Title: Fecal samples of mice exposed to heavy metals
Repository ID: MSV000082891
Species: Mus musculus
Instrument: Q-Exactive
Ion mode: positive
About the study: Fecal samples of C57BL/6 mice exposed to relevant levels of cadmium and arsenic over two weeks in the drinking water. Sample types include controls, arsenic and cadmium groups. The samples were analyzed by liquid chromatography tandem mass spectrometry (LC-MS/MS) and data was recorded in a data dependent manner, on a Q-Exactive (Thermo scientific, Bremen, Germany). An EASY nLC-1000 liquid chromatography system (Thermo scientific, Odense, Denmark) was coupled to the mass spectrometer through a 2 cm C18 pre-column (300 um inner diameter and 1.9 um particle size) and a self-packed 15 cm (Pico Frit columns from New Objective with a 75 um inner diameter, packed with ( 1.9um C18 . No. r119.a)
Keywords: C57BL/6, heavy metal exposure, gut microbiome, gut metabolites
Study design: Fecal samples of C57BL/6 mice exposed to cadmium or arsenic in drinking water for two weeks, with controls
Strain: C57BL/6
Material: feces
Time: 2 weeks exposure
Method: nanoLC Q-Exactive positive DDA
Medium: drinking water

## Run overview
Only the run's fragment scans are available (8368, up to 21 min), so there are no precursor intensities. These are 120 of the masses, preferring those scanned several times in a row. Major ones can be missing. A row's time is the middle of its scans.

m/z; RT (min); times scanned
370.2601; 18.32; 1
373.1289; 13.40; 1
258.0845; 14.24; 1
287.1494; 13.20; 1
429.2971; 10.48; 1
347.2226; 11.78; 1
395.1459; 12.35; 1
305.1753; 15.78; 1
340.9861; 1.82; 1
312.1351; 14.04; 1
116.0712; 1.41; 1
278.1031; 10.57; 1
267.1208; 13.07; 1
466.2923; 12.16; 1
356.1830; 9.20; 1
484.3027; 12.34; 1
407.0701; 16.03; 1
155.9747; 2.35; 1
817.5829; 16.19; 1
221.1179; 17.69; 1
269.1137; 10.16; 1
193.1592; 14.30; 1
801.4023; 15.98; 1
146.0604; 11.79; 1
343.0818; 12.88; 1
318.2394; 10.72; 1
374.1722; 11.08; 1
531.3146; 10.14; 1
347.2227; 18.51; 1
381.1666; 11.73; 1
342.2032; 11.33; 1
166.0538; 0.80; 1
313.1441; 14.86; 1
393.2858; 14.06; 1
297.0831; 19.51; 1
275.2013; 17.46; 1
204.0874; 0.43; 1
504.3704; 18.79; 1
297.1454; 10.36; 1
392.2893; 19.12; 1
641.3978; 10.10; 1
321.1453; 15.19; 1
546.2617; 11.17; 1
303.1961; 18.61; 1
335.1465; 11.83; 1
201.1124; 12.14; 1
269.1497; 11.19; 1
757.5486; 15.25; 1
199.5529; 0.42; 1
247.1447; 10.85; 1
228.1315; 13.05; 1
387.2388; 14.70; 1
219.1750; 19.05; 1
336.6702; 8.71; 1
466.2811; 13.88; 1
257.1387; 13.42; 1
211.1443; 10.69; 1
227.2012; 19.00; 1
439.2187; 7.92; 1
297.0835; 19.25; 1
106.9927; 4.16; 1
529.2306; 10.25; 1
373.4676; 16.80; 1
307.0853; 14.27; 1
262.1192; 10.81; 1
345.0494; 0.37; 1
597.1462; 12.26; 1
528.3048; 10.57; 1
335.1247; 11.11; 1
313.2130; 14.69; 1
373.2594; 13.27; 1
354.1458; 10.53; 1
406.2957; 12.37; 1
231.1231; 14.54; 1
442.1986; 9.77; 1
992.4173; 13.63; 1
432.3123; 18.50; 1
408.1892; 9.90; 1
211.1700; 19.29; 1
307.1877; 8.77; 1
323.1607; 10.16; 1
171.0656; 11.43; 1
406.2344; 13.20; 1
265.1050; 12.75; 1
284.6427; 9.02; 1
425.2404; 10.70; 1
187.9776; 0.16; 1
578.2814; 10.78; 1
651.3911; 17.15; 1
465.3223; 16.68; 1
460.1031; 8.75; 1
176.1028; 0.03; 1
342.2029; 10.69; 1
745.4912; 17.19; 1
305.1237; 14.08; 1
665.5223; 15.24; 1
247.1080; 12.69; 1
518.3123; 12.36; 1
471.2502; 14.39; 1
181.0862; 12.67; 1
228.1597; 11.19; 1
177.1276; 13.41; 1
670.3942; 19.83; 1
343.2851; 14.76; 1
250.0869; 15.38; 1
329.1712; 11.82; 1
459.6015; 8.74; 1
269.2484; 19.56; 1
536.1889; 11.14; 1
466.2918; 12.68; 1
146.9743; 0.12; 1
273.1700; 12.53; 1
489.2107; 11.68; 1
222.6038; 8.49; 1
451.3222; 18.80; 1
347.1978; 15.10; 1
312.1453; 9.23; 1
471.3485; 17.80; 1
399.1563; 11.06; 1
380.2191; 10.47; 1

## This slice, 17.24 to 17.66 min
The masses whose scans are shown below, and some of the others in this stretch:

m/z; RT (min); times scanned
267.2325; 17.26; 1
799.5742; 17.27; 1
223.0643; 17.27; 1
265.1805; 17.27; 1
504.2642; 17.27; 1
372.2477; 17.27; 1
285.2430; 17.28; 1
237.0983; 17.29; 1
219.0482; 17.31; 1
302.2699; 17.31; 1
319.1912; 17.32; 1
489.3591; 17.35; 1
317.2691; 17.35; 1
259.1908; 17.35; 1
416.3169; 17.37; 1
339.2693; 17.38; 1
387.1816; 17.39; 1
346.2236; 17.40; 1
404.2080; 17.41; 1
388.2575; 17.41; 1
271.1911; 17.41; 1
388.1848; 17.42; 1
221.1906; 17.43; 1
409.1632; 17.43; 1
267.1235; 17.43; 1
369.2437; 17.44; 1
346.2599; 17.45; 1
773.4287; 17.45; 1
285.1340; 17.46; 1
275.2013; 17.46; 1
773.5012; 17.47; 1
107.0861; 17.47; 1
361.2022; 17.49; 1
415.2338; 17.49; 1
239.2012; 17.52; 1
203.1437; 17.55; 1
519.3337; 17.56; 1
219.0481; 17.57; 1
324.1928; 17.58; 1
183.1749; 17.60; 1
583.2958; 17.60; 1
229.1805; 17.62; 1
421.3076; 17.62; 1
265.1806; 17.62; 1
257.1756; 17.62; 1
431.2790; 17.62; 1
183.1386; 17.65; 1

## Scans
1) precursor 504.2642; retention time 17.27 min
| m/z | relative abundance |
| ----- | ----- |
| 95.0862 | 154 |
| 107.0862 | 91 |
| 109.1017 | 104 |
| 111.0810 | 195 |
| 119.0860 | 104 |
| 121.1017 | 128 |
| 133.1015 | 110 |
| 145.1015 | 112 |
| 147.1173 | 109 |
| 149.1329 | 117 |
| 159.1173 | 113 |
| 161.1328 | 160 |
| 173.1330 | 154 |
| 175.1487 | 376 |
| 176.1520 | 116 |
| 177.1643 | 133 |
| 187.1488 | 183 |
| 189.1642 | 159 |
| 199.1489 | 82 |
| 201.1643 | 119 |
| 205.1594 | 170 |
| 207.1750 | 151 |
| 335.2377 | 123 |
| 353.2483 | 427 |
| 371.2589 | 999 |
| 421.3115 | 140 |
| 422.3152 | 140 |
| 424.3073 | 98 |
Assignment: C24H42NO8S+; most likely C24H38O8S as [M+NH4]+. No structure assigned. (p = 0.76).
Fragment ions: 424.3073: C24H42NO5+ loss of SO3; 207.1750: C14H23O+; 205.1594: C14H21O+; 201.1643: C15H21+; 199.1489: C15H19+; 189.1642: C14H21+; 187.1488: C14H19+; 177.1643: C13H21+; 175.1487: C13H19+; 173.1330: C13H17+; 161.1328: C12H17+; 159.1173: C12H15+; 149.1329: C11H17+; 147.1173: C11H15+; 145.1015: C11H13+; 133.1015: C10H13+; 121.1017: C9H13+; 119.0860: C9H11+; 111.0810: C7H11O+; 109.1017: C8H13+; 107.0862: C8H11+; 95.0862: C7H11+

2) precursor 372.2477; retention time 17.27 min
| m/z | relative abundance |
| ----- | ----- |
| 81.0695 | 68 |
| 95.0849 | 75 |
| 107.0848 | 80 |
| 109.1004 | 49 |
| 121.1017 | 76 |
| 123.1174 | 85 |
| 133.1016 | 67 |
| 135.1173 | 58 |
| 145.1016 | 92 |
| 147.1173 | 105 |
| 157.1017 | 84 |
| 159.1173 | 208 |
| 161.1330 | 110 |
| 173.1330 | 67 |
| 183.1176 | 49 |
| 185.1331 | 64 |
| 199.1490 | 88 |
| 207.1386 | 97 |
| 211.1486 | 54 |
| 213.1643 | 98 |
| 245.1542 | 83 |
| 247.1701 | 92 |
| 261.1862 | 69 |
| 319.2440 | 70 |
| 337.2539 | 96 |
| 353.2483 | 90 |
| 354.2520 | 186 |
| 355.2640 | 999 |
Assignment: Low-mass fragments fit 173.1330 C13H17+, 161.1330 C12H17+, 159.1173 C12H15+, 157.1017 C12H13+, 147.1173 C11H15+, 145.1016 C11H13+, 135.1173 C10H15+, 133.1016 C10H13+, 123.1174 C9H15+, 121.1017 C9H13+. No confident formula. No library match.

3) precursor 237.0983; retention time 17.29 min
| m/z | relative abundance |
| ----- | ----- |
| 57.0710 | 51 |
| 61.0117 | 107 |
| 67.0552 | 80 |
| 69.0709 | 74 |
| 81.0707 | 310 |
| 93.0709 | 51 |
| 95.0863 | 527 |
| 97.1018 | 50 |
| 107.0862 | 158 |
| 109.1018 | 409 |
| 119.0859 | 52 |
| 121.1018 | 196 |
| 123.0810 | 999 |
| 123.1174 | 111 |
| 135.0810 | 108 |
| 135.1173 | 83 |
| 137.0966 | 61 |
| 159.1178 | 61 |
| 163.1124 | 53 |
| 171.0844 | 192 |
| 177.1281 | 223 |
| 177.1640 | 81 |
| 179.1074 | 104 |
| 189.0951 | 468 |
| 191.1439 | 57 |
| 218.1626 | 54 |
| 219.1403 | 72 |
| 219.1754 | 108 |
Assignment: C10H21O2S2+; most likely C10H20O2S2 as [M+H]+. No structure assigned. (p = 0.77).
Fragment ions: 189.0951: C9H17O2S+ loss of CH4S; 171.0844: C9H15OS+; 137.0966: C9H13O+; 135.1173: C10H15+; 123.1174: C9H15+; 123.0810: C8H11O+; 121.1018: C9H13+; 119.0859: C9H11+; 109.1018: C8H13+; 107.0862: C8H11+; 97.1018: C7H13+ loss of C3H8O2S2; 95.0863: C7H11+; 93.0709: C7H9+; 81.0707: C6H9+; 69.0709: C5H9+ loss of C5H12O2S2; 67.0552: C5H7+; 61.0117: C2H5S+ loss of C8H16O2S; 57.0710: C4H9+ loss of C6H12O2S2
Ranked candidates for C10H20O2S2 [M+H]+: 6,8-bis(methylsulfanyl)octanoic acid, CSCCC(CCCCC(=O)O)SC (0.11); CSC(CCCCCCC(=O)O)SC (in silico) (0.04); not listed (0.85)

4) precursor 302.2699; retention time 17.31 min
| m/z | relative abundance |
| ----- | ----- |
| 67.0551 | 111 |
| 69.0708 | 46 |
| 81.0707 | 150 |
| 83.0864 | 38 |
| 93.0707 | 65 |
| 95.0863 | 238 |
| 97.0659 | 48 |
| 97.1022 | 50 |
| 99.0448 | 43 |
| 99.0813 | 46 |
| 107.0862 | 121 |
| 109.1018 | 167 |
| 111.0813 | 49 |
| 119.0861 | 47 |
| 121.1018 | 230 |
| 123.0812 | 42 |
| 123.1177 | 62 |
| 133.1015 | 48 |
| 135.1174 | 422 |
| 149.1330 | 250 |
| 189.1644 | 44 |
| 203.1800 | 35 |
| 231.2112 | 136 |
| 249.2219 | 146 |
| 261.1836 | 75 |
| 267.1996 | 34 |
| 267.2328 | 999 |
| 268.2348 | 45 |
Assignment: C17H36NO3+; most likely C17H32O3 as [M+NH4]+. No structure assigned. (p = 0.93).
Fragment ions: 267.2328: C17H31O2+ loss of H2O + NH3; 249.2219: C17H29O+ loss of 2 H2O + NH3; 231.2112: C17H27+; 189.1644: C14H21+; 149.1330: C11H17+; 135.1174: C10H15+; 133.1015: C10H13+; 123.1177: C9H15+; 123.0812: C8H11O+; 121.1018: C9H13+; 119.0861: C9H11+; 111.0813: C7H11O+; 109.1018: C8H13+; 107.0862: C8H11+; 99.0813: C6H11O+; 99.0448: C5H7O2+; 97.1022: C7H13+; 97.0659: C6H9O+; 95.0863: C7H11+; 93.0707: C7H9+; 81.0707: C6H9+; 69.0708: C5H9+; 67.0551: C5H7+

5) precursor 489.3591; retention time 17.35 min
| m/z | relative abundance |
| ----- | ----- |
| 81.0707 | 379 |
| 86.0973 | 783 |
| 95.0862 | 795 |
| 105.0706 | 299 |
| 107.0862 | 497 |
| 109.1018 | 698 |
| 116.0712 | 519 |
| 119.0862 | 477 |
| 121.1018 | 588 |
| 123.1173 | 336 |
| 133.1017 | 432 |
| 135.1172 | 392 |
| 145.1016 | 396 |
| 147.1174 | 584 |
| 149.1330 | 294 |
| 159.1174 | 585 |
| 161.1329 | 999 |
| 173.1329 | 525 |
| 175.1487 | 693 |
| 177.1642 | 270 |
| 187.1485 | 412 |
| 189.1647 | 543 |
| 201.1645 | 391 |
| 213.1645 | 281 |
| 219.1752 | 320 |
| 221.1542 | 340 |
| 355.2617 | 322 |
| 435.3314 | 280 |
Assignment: Low-mass fragments fit 173.1329 C13H17+, 161.1329 C12H17+, 159.1174 C12H15+, 149.1330 C11H17+, 147.1174 C11H15+, 145.1016 C11H13+, 135.1172 C10H15+, 133.1017 C10H13+, 123.1173 C9H15+, 121.1018 C9H13+, 119.0862 C9H11+, 116.0712 C5H10NO2+, 109.1018 C8H13+, 107.0862 C8H11+, 105.0706 C8H9+, 95.0862 C7H11+, 86.0973 C5H12N+, 81.0707 C6H9+. No confident formula. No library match.

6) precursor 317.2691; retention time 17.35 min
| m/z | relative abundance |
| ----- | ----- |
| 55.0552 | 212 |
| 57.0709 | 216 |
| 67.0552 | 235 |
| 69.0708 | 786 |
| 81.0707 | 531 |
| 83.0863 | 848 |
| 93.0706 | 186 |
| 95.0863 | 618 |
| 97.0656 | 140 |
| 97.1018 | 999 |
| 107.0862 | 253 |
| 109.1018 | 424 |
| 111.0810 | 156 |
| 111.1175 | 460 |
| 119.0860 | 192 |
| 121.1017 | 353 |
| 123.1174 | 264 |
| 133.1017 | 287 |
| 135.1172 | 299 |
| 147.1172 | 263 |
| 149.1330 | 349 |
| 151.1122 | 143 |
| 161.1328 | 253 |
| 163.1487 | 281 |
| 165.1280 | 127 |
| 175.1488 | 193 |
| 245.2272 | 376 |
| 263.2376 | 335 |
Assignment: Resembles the [M+H]+ spectrum of FA 18:1 (m/z 283.2632); the precursor differs by +H2O2. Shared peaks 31, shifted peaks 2. So [M+H]+ of C18H36O4. Probably two hydroxyls across a double bond; the site is not known. The scaffold is a hypothesis.
Fragment ions: 163.1487: C12H19+; 149.1330: C11H17+; 147.1172: C11H15+; 135.1172: C10H15+; 133.1017: C10H13+; 123.1174: C9H15+; 121.1017: C9H13+; 119.0860: C9H11+; 111.1175: C8H15+; 111.0810: C7H11O+; 109.1018: C8H13+; 107.0862: C8H11+; 97.1018: C7H13+; 97.0656: C6H9O+; 95.0863: C7H11+; 93.0706: C7H9+; 83.0863: C6H11+; 81.0707: C6H9+; 69.0708: C5H9+; 67.0552: C5H7+; 57.0709: C4H9+; 55.0552: C4H7+

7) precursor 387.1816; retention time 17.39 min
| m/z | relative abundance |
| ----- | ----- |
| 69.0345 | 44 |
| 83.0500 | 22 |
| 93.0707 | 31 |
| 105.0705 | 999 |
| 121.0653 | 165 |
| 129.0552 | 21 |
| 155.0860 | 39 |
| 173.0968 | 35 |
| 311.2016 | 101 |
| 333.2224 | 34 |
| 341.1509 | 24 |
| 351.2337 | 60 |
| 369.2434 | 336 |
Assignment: [M+H]+ of C22H26O6; a weak lead is Cc1ccc(C2OC3COC(c4ccc(C)cc4)OC3C(C(O)CO)O2)cc1 or something close to it. (p = 0.51).
Fragment ions: 121.0653: C8H9O+; 105.0705: C8H9+; 69.0345: C4H5O+
Ranked candidates for C22H26O6 [M+H]+: Cc1ccc(C2OC3COC(c4ccc(C)cc4)OC3C(C(O)CO)O2)cc1 (0.38); Cc1ccc(C2OCC(C(O)C(O)C3COC(c4ccc(C)cc4)O3)O2)cc1 (0.04); Cc1ccc(C2OCC(C3OC(c4ccc(C)cc4)OC3C(O)CO)O2)cc1 (0.04); not listed (0.54)

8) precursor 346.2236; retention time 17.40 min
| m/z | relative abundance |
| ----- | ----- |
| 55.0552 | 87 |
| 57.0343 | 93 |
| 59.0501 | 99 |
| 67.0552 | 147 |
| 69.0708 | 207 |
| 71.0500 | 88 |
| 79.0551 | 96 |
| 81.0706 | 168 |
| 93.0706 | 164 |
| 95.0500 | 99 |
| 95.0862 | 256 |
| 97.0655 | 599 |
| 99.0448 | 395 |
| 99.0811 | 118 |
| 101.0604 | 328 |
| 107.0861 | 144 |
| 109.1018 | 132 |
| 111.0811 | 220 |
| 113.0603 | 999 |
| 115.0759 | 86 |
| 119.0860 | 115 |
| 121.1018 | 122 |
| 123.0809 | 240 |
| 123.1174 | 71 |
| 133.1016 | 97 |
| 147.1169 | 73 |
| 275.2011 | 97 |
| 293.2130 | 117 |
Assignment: C17H32NO6+; most likely C17H28O6 as [M+NH4]+. No structure assigned. (p = 0.84).
Fragment ions: 147.1169: C11H15+; 133.1016: C10H13+; 123.1174: C9H15+; 123.0809: C8H11O+; 121.1018: C9H13+; 119.0860: C9H11+; 115.0759: C6H11O2+; 113.0603: C6H9O2+; 111.0811: C7H11O+; 109.1018: C8H13+; 107.0861: C8H11+; 101.0604: C5H9O2+; 99.0811: C6H11O+; 99.0448: C5H7O2+; 97.0655: C6H9O+; 95.0862: C7H11+; 95.0500: C6H7O+; 93.0706: C7H9+; 81.0706: C6H9+; 79.0551: C6H7+; 71.0500: C4H7O+; 69.0708: C5H9+; 67.0552: C5H7+; 59.0501: C3H7O+; 57.0343: C3H5O+; 55.0552: C4H7+

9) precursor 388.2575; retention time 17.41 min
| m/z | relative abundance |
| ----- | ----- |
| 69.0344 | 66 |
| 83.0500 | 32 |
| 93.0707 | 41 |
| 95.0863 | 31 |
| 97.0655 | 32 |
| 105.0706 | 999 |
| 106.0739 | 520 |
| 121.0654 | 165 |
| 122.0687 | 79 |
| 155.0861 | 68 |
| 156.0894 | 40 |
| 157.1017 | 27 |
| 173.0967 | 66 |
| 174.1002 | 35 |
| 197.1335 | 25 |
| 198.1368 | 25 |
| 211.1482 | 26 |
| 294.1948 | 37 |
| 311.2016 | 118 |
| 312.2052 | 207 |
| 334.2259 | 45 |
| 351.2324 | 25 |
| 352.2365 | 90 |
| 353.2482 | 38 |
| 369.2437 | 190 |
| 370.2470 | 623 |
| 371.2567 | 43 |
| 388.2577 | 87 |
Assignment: Best ion formula, uncertain: C24H35O4+. The selected precursor is its M+1 isotope peak. (p = 0.86)

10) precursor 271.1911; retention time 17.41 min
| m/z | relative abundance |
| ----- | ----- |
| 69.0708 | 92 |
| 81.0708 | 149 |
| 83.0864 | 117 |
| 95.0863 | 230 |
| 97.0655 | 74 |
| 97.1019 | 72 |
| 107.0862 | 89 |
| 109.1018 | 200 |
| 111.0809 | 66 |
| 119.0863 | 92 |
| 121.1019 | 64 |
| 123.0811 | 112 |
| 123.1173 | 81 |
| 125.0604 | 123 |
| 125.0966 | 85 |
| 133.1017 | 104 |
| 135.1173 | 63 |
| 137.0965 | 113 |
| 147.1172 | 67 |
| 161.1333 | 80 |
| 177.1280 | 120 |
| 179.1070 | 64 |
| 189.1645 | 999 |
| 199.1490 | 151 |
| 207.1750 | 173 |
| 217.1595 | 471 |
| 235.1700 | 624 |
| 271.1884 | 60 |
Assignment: C15H27O4+; most likely C15H26O4 as [M+H]+. No structure assigned. (p = 0.83).
Fragment ions: 235.1700: C15H23O2+ loss of 2 H2O; 217.1595: C15H21O+ loss of 3 H2O; 207.1750: C14H23O+ loss of CH2O2 + H2O; 199.1490: C15H19+; 189.1645: C14H21+; 177.1280: C12H17O+; 161.1333: C12H17+; 147.1172: C11H15+; 137.0965: C9H13O+ loss of C6H14O3; 135.1173: C10H15+ loss of C5H12O4; 133.1017: C10H13+; 125.0966: C8H13O+ loss of C7H14O3; 125.0604: C7H9O2+ loss of C8H18O2; 123.1173: C9H15+ loss of C6H12O4; 123.0811: C8H11O+ loss of C7H16O3; 121.1019: C9H13+ loss of C6H14O4; 119.0863: C9H11+; 111.0809: C7H11O+ loss of C8H16O3; 109.1018: C8H13+ loss of C7H14O4; 107.0862: C8H11+ loss of C7H16O4; 97.1019: C7H13+ loss of C8H14O4; 97.0655: C6H9O+ loss of C9H18O3; 95.0863: C7H11+ loss of C8H16O4; 83.0864: C6H11+ loss of C9H16O4; 81.0708: C6H9+ loss of C9H18O4; 69.0708: C5H9+

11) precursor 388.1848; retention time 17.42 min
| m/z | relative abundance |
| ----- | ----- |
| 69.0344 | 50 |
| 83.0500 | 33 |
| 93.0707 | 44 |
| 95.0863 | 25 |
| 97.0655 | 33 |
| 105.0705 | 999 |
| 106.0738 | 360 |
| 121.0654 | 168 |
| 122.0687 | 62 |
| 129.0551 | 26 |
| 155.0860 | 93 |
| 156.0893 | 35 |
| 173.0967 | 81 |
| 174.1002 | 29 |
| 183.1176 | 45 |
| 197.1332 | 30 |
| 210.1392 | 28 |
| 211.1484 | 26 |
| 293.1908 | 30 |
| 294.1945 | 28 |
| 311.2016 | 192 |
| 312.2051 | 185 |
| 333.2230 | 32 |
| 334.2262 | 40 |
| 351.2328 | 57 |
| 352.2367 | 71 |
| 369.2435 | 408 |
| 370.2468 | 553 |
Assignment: Best ion formula, uncertain: C22H27O6+. The selected precursor is its M+1 isotope peak.

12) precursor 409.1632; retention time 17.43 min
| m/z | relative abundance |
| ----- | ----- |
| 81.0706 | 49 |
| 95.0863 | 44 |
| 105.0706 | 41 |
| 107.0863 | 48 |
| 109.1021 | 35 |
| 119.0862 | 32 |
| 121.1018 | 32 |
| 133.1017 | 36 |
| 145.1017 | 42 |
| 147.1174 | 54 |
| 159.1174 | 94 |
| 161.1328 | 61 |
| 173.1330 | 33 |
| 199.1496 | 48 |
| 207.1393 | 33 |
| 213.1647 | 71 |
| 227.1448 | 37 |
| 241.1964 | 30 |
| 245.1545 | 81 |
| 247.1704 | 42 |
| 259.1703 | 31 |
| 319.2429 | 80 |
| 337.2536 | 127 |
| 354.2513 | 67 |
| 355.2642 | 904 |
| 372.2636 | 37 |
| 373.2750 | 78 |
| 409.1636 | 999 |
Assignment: Elutes with scan 7, and together they fit one molecule, C22H26O6, as [M+H]+ there and [M+Na]+ here. That would make the ion C22H26NaO6+.

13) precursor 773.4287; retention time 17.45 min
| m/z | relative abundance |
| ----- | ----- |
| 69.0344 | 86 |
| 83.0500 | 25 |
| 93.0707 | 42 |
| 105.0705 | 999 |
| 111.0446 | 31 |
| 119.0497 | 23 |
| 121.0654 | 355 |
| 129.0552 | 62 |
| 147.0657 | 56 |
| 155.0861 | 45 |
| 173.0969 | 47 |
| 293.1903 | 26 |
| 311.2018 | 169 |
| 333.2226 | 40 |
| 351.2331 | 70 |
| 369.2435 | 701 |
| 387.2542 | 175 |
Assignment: Low-mass fragments fit 121.0654 C8H9O+, 105.0705 C8H9+, 69.0344 C4H5O+. No confident formula. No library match.

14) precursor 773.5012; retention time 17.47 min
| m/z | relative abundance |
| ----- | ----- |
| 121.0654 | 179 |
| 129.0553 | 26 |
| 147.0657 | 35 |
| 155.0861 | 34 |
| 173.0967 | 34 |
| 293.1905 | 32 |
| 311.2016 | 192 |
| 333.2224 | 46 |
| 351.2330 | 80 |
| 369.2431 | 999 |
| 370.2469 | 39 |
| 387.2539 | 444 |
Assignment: Best ion formula, uncertain: C48H69O8+. (p = 0.69).
Fragment ions: 387.2539: C24H35O4+; 369.2431: C24H33O3+; 351.2330: C24H31O2+; 333.2224: C24H29O+; 311.2016: C21H27O2+; 121.0654: C8H9O+

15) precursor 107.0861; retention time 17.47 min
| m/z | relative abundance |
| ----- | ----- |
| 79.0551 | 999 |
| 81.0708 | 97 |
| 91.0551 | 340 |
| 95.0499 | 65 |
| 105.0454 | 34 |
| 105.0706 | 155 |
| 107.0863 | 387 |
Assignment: Best ion formula, uncertain: C8H11+. (p = 0.82).
Fragment ions: 107.0863: precursor; 91.0551: C7H7+ loss of CH4; 81.0708: C6H9+ loss of C2H2; 79.0551: C6H7+ loss of C2H4

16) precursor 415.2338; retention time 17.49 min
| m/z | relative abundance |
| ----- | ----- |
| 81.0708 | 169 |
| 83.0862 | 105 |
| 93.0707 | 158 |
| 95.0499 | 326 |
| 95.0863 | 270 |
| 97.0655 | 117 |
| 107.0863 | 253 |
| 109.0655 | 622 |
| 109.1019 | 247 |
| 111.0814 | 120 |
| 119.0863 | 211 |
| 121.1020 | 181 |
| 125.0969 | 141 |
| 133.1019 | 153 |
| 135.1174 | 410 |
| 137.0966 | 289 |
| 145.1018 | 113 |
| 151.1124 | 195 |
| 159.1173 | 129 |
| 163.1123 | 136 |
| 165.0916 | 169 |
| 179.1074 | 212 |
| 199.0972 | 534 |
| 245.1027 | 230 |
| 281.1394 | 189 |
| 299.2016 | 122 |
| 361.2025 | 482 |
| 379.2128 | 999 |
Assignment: C21H35O8+; most likely C21H34O8 as [M+H]+. No structure assigned. (p = 0.84).
Fragment ions: 379.2128: C21H31O6+ loss of 2 H2O; 361.2025: C21H29O5+ loss of 3 H2O; 299.2016: C20H27O2+; 281.1394: C15H21O5+ loss of C6H14O3; 245.1027: C11H17O6+ loss of C10H18O2; 199.0972: C10H15O4+; 179.1074: C11H15O2+; 165.0916: C10H13O2+; 163.1123: C11H15O+; 159.1173: C12H15+; 151.1124: C10H15O+; 145.1018: C11H13+; 137.0966: C9H13O+; 135.1174: C10H15+; 133.1019: C10H13+; 125.0969: C8H13O+; 121.1020: C9H13+; 119.0863: C9H11+; 111.0814: C7H11O+; 109.1019: C8H13+; 109.0655: C7H9O+; 107.0863: C8H11+; 97.0655: C6H9O+; 95.0863: C7H11+; 95.0499: C6H7O+; 93.0707: C7H9+; 83.0862: C6H11+; 81.0708: C6H9+

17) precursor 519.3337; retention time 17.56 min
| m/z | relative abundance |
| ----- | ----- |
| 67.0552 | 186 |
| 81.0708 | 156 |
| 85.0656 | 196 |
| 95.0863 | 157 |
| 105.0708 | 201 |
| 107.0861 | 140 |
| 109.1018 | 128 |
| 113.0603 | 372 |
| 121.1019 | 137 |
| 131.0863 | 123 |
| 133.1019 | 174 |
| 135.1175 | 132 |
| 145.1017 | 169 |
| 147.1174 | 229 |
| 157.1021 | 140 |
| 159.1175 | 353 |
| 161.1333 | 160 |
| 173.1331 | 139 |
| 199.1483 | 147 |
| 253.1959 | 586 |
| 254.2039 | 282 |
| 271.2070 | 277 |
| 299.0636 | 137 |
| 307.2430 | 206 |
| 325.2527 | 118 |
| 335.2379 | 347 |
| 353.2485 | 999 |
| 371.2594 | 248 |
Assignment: Low-mass fragments fit 173.1331 C13H17+, 161.1333 C12H17+, 159.1175 C12H15+, 157.1021 C12H13+, 147.1174 C11H15+, 145.1017 C11H13+, 135.1175 C10H15+, 133.1019 C10H13+, 131.0863 C10H11+, 121.1019 C9H13+, 113.0603 C6H9O2+, 109.1018 C8H13+, 107.0861 C8H11+, 105.0708 C8H9+, 95.0863 C7H11+, 85.0656 C5H9O+, 81.0708 C6H9+, 67.0552 C5H7+. No confident formula. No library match.

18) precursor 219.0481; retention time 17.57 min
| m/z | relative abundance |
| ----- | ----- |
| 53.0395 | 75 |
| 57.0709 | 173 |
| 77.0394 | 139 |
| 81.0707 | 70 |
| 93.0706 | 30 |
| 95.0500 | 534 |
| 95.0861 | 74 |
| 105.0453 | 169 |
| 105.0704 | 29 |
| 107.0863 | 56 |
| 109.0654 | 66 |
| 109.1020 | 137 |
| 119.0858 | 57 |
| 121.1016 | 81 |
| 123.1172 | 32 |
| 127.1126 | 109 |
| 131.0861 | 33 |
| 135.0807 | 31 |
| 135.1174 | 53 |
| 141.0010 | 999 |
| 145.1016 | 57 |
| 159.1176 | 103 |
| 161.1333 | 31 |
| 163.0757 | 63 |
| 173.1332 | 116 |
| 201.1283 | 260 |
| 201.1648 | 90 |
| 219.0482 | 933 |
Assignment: Best structure, with high confidence: Diphenylsulfone, O=S(=O)(c1ccccc1)c1ccccc1 (C12H10O2S, [M+H]+). (p = 1.00). Likely class: Benzene and substituted derivatives.
Fragment ions: 219.0482: precursor; 141.0010: C6H5O2S+ loss of C6H6; 119.0858: C9H11+ loss of C3O2S; 95.0500: C6H7O+ loss of C6H4OS; 77.0394: C6H5+ phenyl; 53.0395: C4H5+ loss of C8H6O2S
Ranked candidates for C12H10O2S [M+H]+: Diphenylsulfone, O=S(=O)(c1ccccc1)c1ccccc1 (1.00); not listed (0.00)

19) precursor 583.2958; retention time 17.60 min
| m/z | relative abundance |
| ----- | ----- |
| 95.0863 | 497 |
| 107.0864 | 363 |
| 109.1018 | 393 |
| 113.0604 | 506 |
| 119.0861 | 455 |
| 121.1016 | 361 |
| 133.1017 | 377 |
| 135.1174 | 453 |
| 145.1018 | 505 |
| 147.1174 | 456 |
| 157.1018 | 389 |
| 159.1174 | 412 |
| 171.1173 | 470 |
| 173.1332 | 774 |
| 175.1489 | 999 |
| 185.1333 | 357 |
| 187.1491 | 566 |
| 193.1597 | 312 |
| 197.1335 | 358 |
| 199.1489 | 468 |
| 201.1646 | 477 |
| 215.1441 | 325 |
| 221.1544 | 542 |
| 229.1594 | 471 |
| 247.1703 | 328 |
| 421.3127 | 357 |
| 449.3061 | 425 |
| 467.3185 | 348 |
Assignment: Low-mass fragments fit 173.1332 C13H17+, 171.1173 C13H15+, 159.1174 C12H15+, 157.1018 C12H13+, 147.1174 C11H15+, 145.1018 C11H13+, 135.1174 C10H15+, 133.1017 C10H13+, 121.1016 C9H13+, 119.0861 C9H11+, 113.0604 C6H9O2+, 109.1018 C8H13+, 107.0864 C8H11+, 95.0863 C7H11+. Candidate ion formulas, none certain: C26H47O14+ 0.19. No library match.

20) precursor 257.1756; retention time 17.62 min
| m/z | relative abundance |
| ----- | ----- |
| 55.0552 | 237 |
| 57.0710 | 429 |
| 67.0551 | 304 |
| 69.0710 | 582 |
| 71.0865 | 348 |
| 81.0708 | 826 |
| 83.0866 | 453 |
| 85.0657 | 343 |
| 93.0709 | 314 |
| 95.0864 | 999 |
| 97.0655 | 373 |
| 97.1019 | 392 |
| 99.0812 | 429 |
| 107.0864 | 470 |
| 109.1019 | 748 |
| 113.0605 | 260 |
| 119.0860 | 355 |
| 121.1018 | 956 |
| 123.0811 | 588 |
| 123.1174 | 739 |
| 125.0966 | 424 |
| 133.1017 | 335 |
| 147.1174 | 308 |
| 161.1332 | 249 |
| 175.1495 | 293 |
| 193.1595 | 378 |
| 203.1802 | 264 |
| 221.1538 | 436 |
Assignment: Level 3: related to the [M+H]+ ion of Nephrosteranic acid, CCCCCCCCCCCC1OC(=O)C(C)C1C(=O)O, with -C3H6 (-42.0470 Da). (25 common, 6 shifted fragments) Likely C14H24O4, observed as [M+H]+. The link is tentative.
Fragment ions: 193.1595: C13H21O+ loss of CH2O2 + H2O; 175.1495: C13H19+; 161.1332: C12H17+; 147.1174: C11H15+; 133.1017: C10H13+; 123.1174: C9H15+ loss of C5H10O4; 123.0811: C8H11O+ loss of C6H14O3; 121.1018: C9H13+ loss of C5H12O4; 119.0860: C9H11+; 109.1019: C8H13+ loss of C6H12O4; 107.0864: C8H11+ loss of C6H14O4; 97.1019: C7H13+ loss of C7H12O4; 97.0655: C6H9O+ loss of C8H16O3; 95.0864: C7H11+ loss of C7H14O4; 93.0709: C7H9+ loss of C7H16O4; 83.0866: C6H11+ loss of C8H14O4; 81.0708: C6H9+ loss of C8H16O4; 71.0865: C5H11+ loss of C9H14O4; 69.0710: C5H9+ loss of C9H16O4; 67.0551: C5H7+ loss of C9H18O4; 57.0710: C4H9+; 55.0552: C4H7+

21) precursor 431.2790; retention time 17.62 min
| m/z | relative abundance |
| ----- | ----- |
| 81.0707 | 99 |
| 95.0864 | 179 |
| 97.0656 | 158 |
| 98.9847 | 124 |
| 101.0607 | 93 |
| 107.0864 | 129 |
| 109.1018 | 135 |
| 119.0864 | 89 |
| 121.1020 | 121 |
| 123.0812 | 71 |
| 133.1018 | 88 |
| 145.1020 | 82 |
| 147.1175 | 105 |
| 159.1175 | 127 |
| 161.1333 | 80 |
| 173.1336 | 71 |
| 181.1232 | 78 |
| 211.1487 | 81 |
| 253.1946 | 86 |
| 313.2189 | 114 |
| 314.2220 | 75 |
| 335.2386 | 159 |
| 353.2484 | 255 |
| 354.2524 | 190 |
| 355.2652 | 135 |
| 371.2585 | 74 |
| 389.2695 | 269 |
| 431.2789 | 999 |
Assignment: [M+Na]+ of C24H40O5; a weak lead is Muricholic acid, CC(CCC(=O)O)C1CCC2C3C(O)C(O)C4CC(O)CCC4(C)C3CCC12C or something close to it. (p = 0.57).
Fragment ions: 431.2789: precursor; 389.2695: C22H38NaO4+ loss of C2H2O; 371.2585: C22H36NaO3+ loss of C2H4O2; 355.2652: C24H35O2+; 335.2386: C24H31O+; 314.2220: C19H31NaO2+•; 313.2189: C21H29O2+; 211.1487: C16H19+; 181.1232: C11H17O2+; 173.1336: C13H17+; 161.1333: C12H17+; 159.1175: C12H15+; 147.1175: C11H15+; 145.1020: C11H13+; 133.1018: C10H13+; 123.0812: C8H11O+; 121.1020: C9H13+; 119.0864: C9H11+; 109.1018: C8H13+; 107.0864: C8H11+; 101.0607: C5H9O2+; 97.0656: C6H9O+; 95.0864: C7H11+; 81.0707: C6H9+
Ranked candidates for C24H40O5 [M+Na]+: Muricholic acid, CC(CCC(=O)O)C1CCC2C3C(O)C(O)C4CC(O)CCC4(C)C3CCC12C (0.17); not listed (0.83)

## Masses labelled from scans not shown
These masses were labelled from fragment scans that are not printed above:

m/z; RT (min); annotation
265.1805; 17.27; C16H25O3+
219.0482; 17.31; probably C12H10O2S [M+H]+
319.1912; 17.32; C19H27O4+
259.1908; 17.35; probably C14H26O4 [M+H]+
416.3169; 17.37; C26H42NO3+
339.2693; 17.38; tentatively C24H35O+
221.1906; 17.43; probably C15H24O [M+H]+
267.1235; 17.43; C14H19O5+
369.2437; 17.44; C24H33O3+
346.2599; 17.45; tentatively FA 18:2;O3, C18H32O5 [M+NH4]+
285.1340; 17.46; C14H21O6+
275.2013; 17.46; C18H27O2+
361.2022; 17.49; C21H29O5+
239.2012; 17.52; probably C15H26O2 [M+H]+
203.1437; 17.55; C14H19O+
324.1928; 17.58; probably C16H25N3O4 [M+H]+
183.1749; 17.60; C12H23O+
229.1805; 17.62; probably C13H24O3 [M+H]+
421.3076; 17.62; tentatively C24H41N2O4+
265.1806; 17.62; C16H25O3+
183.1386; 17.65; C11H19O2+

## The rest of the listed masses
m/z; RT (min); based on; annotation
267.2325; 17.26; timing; probably [M+H-H2O]+ of the molecule that gives 302.2699 (C17H32O3)
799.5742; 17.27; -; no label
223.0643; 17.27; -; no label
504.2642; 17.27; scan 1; probably C24H38O8S [M+NH4]+
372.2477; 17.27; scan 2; no label
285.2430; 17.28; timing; probably [M+H]+ of the molecule that gives 302.2699 (C17H32O3)
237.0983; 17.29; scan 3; probably C10H20O2S2 [M+H]+
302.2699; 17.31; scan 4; probably C17H32O3 [M+NH4]+
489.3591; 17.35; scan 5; no label
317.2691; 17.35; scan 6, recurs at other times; probably C18H36O4 [M+H]+ (perhaps background, or a peak's tail)
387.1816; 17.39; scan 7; tentatively Cc1ccc(C2OC3COC(c4ccc(C)cc4)OC3C(C(O)CO)O2)cc1 or an isomer, C22H26O6 [M+H]+
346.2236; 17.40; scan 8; probably C17H28O6 [M+NH4]+
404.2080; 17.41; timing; probably [M+NH4]+ of the molecule that gives 387.1816 (C22H26O6)
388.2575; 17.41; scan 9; perhaps an isotope peak of C24H35O4+
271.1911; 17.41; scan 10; probably C15H26O4 [M+H]+
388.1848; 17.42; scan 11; perhaps an isotope peak of C22H27O6+
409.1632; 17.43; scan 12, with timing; probably [M+Na]+ of the molecule that gives 387.1816 (C22H26O6)
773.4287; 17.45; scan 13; no label
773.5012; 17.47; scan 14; tentatively C48H69O8+
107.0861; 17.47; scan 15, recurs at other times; tentatively C8H11+ (perhaps background, or a peak's tail)
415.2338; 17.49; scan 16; probably C21H34O8 [M+H]+
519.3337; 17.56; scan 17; no label
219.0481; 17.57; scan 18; Diphenylsulfone, C12H10O2S [M+H]+, usually a lab contaminant
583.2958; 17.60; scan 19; no label
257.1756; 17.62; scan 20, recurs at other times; probably C14H24O4 [M+H]+ (perhaps background, or a peak's tail)
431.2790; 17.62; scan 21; tentatively Muricholic acid or an isomer, C24H40O5 [M+Na]+

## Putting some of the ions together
- At 17.31 min, 3 masses probably come from one molecule, C17H32O3: 302.2699 [M+NH4]+, 285.2430 [M+H]+ and 267.2325 [M+H-H2O]+.
- At 17.39 min, 3 masses probably come from one molecule, tentatively Cc1ccc(C2OC3COC(c4ccc(C)cc4)OC3C(C(O)CO)O2)cc1 or an isomer (C22H26O6): 387.1816 [M+H]+, 409.1632 [M+Na]+ and 404.2080 [M+NH4]+.